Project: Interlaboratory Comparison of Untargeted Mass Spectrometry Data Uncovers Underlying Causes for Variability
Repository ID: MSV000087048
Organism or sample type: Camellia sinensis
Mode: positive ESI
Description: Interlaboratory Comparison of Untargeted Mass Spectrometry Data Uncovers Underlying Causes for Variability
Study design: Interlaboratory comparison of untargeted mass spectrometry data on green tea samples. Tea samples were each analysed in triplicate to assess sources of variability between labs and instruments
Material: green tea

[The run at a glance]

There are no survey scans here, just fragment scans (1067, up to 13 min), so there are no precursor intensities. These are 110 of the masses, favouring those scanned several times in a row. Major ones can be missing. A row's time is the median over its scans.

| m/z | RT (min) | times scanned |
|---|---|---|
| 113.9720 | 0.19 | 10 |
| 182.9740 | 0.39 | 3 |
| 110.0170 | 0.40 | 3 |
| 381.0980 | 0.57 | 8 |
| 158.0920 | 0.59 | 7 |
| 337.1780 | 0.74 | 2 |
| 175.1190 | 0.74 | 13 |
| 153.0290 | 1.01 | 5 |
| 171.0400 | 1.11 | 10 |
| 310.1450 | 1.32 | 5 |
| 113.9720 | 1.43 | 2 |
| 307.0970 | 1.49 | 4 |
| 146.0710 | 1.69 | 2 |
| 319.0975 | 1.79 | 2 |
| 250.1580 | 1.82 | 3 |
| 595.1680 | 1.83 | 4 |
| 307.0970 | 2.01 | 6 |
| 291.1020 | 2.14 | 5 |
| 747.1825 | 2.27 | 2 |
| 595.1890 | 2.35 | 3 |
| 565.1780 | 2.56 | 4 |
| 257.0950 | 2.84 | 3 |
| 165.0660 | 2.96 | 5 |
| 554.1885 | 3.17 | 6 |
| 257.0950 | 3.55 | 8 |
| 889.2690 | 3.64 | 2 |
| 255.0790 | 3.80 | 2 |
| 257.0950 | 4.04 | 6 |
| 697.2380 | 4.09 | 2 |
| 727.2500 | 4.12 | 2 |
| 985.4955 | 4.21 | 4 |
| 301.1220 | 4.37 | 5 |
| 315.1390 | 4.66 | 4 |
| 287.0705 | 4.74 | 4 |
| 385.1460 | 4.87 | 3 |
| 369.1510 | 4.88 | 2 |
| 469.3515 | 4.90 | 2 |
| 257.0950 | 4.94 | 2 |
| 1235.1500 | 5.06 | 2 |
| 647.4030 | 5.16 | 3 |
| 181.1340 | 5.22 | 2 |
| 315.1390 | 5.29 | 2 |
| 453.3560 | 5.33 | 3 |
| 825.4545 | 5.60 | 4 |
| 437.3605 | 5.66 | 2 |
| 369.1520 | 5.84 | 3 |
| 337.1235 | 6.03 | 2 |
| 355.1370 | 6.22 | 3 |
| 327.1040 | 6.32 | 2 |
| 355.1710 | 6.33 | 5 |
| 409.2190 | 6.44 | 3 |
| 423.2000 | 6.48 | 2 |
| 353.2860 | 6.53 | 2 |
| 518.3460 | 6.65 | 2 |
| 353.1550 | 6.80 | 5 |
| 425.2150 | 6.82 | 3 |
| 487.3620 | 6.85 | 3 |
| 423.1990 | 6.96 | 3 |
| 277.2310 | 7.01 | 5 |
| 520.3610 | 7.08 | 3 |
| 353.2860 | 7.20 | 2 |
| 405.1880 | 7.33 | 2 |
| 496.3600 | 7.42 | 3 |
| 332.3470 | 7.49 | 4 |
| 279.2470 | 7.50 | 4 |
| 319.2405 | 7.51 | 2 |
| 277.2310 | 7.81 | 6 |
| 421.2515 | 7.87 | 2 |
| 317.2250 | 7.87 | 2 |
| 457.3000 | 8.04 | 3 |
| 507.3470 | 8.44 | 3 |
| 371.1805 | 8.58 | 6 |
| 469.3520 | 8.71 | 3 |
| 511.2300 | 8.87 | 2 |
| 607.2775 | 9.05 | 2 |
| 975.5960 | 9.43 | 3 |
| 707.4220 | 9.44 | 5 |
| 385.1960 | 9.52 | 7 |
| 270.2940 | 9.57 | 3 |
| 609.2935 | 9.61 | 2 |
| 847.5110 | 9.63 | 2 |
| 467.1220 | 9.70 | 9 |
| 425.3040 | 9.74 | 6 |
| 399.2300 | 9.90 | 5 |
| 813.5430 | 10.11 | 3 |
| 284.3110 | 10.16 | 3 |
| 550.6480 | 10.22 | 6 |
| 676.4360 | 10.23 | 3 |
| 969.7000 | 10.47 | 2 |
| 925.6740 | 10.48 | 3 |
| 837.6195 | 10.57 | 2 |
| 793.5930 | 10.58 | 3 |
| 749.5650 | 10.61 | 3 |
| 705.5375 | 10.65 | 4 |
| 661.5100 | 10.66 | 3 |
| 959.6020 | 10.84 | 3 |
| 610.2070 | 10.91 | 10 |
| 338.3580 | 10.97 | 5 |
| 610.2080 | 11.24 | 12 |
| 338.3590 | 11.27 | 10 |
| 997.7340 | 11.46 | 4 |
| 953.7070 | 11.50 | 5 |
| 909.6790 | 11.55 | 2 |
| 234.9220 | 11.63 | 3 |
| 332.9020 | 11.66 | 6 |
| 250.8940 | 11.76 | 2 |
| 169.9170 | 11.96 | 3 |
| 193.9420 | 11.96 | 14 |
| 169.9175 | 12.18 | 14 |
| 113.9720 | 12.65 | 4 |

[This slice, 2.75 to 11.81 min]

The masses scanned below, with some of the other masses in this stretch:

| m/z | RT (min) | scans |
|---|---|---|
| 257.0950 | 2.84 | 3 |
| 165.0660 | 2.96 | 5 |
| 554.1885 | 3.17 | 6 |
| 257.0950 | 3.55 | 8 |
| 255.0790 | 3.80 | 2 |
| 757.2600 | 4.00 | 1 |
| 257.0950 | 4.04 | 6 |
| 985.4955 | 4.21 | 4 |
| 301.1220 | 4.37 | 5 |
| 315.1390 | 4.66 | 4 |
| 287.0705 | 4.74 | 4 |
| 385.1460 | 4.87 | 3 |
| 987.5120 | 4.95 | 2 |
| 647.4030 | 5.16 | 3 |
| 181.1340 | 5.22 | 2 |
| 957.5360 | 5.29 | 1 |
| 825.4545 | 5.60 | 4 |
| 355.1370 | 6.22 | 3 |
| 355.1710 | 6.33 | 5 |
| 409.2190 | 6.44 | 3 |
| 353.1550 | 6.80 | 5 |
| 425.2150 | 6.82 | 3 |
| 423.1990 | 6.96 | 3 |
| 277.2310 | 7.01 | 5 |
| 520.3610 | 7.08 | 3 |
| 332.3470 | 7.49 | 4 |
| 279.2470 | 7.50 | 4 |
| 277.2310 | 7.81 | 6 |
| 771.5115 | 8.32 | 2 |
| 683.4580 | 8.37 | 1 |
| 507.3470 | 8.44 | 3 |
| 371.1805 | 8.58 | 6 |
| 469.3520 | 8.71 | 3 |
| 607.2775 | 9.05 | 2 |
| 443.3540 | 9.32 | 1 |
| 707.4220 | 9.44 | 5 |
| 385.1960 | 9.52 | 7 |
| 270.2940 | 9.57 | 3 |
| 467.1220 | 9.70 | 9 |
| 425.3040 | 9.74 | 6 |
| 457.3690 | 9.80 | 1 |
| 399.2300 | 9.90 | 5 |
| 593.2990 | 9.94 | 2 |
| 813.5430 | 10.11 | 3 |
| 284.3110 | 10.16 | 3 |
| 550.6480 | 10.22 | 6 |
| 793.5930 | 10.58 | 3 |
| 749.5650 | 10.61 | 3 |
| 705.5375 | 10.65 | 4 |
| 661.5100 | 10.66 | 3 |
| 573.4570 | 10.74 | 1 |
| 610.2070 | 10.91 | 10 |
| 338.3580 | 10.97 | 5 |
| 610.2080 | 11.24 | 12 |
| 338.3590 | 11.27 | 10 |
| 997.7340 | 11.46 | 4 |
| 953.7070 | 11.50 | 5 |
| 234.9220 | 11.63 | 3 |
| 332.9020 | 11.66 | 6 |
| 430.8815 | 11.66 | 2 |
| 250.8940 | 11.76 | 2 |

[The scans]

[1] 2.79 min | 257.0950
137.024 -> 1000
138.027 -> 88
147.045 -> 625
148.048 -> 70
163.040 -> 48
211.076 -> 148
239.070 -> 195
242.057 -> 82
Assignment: Probably not a sample metabolite as such: calcium adduct ion, CaC11H18N2ONa+. Confidence 0.58.

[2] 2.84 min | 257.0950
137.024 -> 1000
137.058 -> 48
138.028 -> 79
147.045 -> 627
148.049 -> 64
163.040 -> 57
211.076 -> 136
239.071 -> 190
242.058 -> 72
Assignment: Probably not a sample metabolite as such: calcium adduct ion, CaC11H18N2ONa+. Confidence 0.58.

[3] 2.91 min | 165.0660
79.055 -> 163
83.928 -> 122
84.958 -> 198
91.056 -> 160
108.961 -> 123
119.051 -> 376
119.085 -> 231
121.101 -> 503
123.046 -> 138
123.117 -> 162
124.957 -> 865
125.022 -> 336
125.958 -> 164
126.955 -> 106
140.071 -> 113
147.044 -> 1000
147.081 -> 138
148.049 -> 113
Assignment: Reads as inorganic or metal-containing ion. A better scan would help confirm this. Confidence 0.78.

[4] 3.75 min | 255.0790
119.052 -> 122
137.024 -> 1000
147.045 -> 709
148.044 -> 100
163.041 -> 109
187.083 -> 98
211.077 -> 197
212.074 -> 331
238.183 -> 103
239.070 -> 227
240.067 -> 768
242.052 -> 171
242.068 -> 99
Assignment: Probably not a sample metabolite as such: calcium adduct ion, CaC11H16N2ONa+. Confidence 0.51.

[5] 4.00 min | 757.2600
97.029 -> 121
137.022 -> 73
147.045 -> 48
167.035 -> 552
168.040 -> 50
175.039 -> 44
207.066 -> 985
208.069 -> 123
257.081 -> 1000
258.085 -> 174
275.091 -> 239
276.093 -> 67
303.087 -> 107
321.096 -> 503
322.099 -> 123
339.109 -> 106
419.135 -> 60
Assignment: Best ion formula, uncertain: C34H45O19+. Confidence 0.51.
Annotated peaks:
  97.029 C5H5O2+
  137.022 C7H5O3+
  147.045 C9H7O2+
  167.035 C8H7O4+
  175.039 C10H7O3+
  207.066 C11H11O4+
  257.081 C15H13O4+
  275.091 C15H15O5+
  303.087 C16H15O6+
  321.096 C16H17O7+
  339.109 C16H19O8+
  419.135 C21H23O9+

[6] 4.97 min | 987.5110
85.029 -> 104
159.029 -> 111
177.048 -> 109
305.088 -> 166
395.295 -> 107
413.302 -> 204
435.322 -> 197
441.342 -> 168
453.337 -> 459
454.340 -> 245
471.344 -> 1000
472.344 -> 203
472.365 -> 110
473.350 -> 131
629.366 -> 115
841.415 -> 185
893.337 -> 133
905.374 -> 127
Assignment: Ion C49H79O20+, likely [M+H]+ of C49H78O20; structure open. Confidence 0.75.
Annotated peaks:
  85.029 C4H5O2+
  159.029 C6H7O5+
  305.088 C12H17O9+
  395.295 C27H39O2+
  413.302 C27H41O3+
  435.322 C30H43O2+
  453.337 C30H45O3+
  471.344 C30H47O4+
  629.366 C36H53O9+

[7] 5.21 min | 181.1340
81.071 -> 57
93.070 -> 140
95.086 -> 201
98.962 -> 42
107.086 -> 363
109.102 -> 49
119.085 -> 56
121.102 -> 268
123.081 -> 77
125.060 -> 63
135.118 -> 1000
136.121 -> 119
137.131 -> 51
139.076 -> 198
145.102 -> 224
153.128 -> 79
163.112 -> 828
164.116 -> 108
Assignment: Best ion formula, uncertain: C10H17N2O+. Another ion of the same compound would help confirm this.

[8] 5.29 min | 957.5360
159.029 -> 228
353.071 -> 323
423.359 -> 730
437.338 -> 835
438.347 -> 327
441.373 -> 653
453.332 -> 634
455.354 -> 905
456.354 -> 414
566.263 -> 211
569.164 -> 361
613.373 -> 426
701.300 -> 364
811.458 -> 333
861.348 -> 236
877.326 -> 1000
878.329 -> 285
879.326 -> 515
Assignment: Best ion formula, uncertain: C49H81O18+. Confidence 0.57.
Ranked candidates for C49H80O18 [M+H]+:
  COC(=O)C1OC(OC2CCC3(C)C(CCC4(C)C3CC=C3C5CC(C)(C)CC(O)C5(C)CCC34C)C2(C)CO)C(OC2OC(CO)C(O)C(O)C2OC2OC(C)C(O)C(O)C2O)C(O)C1O, p=0.29
  COC(=O)C1OC(OC2CCC3(C)C(CCC4(C)C3CC=C3C5CC(C)(C)C(O)CC5(C)CCC34C)C2(C)CO)C(OC2OC(CO)C(O)C(O)C2OC2OC(C)C(O)C(O)C2O)C(O)C1O, p=0.03
  none of these, p=0.68
Annotated peaks:
  159.029 C6H7O5+
  353.071 C12H17O12+
  423.359 C30H47O+
  437.338 C30H45O2+
  441.373 C30H49O2+
  453.332 C30H45O3+
  455.354 C30H47O3+
  613.373 C36H53O8+
  701.300 C33H49O16+
  811.458 C46H67O12+

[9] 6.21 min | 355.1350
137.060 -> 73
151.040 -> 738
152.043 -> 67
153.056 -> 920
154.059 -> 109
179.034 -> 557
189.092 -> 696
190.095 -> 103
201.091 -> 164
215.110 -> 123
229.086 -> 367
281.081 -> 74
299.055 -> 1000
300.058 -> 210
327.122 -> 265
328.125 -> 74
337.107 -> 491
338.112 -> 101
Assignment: Probably not a sample metabolite as such: calcium adduct ion, CaC15H27N2O3S+. Confidence 0.51.

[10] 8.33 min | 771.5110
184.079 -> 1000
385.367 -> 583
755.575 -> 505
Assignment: Best ion formula, uncertain: C40H77NaO10P+. A better scan would help confirm this.

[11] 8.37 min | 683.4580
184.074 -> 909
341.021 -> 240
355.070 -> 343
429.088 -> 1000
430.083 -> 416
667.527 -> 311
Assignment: Reads as siloxane background ion. Confidence 0.95.

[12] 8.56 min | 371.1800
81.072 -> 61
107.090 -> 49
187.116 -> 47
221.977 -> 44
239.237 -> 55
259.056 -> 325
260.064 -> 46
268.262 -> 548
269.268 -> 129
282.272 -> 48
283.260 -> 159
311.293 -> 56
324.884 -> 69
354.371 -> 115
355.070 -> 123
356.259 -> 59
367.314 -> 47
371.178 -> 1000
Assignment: Reads as siloxane background ion. A better scan would help confirm this. Confidence 0.93.

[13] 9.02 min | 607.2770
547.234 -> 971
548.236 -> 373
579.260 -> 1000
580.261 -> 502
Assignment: Reads as siloxane background ion. A better scan would help confirm this. Confidence 0.93.

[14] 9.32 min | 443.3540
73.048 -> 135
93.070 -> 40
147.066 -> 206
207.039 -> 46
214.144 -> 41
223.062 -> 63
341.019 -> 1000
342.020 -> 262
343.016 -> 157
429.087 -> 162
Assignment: Reads as siloxane background ion. Confidence 0.95.

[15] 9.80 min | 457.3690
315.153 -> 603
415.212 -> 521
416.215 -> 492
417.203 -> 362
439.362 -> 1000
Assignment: Best ion formula, uncertain: C30H49O3+. A better scan would help confirm this.

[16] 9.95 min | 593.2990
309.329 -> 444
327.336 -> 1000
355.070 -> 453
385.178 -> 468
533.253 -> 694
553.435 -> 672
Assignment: Reads as siloxane background ion. A better scan would help confirm this. Confidence 0.93.

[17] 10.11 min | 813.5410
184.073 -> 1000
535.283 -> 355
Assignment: Reads as siloxane background ion. A better scan would help confirm this. Confidence 0.93.

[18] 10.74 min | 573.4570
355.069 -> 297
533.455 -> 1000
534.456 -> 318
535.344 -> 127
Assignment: Reads as siloxane background ion. A better scan would help confirm this. Confidence 0.93.

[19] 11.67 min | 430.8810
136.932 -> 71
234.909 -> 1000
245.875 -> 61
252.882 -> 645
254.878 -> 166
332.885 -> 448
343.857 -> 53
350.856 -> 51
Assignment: Reads as inorganic or metal-containing ion. Confidence 0.80.

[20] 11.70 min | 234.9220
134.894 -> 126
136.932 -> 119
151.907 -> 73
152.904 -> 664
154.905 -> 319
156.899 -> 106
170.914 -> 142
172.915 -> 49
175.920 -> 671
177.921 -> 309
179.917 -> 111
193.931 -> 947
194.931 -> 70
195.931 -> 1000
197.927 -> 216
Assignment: Reads as inorganic or metal-containing ion. Confidence 0.80.

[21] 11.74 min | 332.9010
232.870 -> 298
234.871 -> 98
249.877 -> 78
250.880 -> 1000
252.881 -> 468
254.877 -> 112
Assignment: Reads as inorganic or metal-containing ion. Confidence 0.80.

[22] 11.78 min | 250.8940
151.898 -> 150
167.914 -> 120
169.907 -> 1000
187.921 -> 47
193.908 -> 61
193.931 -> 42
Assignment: Reads as inorganic or metal-containing ion. Confidence 0.80.

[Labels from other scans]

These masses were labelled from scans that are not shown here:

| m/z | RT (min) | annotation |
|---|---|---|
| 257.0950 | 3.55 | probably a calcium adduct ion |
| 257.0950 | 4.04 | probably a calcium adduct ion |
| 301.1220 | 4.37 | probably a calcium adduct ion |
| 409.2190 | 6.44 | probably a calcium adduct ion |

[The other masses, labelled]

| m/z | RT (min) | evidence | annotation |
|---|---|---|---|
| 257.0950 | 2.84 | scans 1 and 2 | probably a calcium adduct ion |
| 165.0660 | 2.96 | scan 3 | probably an inorganic or metal-containing ion |
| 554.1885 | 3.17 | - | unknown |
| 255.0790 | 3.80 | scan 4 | probably a calcium adduct ion |
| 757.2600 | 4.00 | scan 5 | tentatively C34H45O19+ |
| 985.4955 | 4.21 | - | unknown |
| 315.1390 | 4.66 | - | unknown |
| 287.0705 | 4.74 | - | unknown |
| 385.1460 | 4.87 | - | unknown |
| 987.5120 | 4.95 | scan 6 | probably C49H78O20 [M+H]+ |
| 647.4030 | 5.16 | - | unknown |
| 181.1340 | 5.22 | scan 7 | tentatively C10H17N2O+ |
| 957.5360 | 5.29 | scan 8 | tentatively C49H81O18+ |
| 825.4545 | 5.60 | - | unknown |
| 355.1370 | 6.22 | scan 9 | probably a calcium adduct ion |
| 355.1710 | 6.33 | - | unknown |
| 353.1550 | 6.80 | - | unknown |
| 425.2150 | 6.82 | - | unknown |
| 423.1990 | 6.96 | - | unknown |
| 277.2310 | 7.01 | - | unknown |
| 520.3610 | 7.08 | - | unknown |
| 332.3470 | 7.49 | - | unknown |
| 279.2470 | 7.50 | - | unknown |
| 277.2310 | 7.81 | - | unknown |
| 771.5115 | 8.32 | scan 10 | tentatively C40H77NaO10P+ |
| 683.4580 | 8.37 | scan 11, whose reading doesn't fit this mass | unknown |
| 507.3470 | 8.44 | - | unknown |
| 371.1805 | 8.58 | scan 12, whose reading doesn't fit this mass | unknown |
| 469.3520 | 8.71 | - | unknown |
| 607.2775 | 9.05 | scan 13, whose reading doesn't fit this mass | unknown |
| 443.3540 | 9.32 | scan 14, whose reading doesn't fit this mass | unknown |
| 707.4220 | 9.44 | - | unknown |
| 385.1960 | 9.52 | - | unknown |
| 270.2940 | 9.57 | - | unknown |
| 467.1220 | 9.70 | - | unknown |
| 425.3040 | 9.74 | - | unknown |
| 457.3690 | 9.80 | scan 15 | tentatively C30H49O3+ |
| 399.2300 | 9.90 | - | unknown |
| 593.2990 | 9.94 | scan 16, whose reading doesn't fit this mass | unknown |
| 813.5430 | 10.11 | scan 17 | probably a siloxane background ion |
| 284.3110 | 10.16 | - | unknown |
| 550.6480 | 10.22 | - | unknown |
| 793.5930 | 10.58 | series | likely a PEG-type polymer or detergent, in a series 44.026 Da apart in neutral mass |
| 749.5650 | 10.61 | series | likely a PEG-type polymer or detergent, in a series 44.026 Da apart in neutral mass |
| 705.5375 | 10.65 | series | likely a PEG-type polymer or detergent, in a series 44.026 Da apart in neutral mass |
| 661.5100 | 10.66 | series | likely a PEG-type polymer or detergent, in a series 44.026 Da apart in neutral mass |
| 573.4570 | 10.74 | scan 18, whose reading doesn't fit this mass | likely a PEG-type polymer or detergent, in a series 44.026 Da apart in neutral mass |
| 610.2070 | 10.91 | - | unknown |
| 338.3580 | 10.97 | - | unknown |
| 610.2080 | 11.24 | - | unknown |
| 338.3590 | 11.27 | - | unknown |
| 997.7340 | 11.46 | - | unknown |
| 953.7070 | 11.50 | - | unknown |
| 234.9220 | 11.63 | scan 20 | probably an inorganic or metal-containing ion |
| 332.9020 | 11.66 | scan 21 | probably an inorganic or metal-containing ion |
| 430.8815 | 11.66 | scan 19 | probably an inorganic or metal-containing ion |
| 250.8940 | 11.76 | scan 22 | probably an inorganic or metal-containing ion |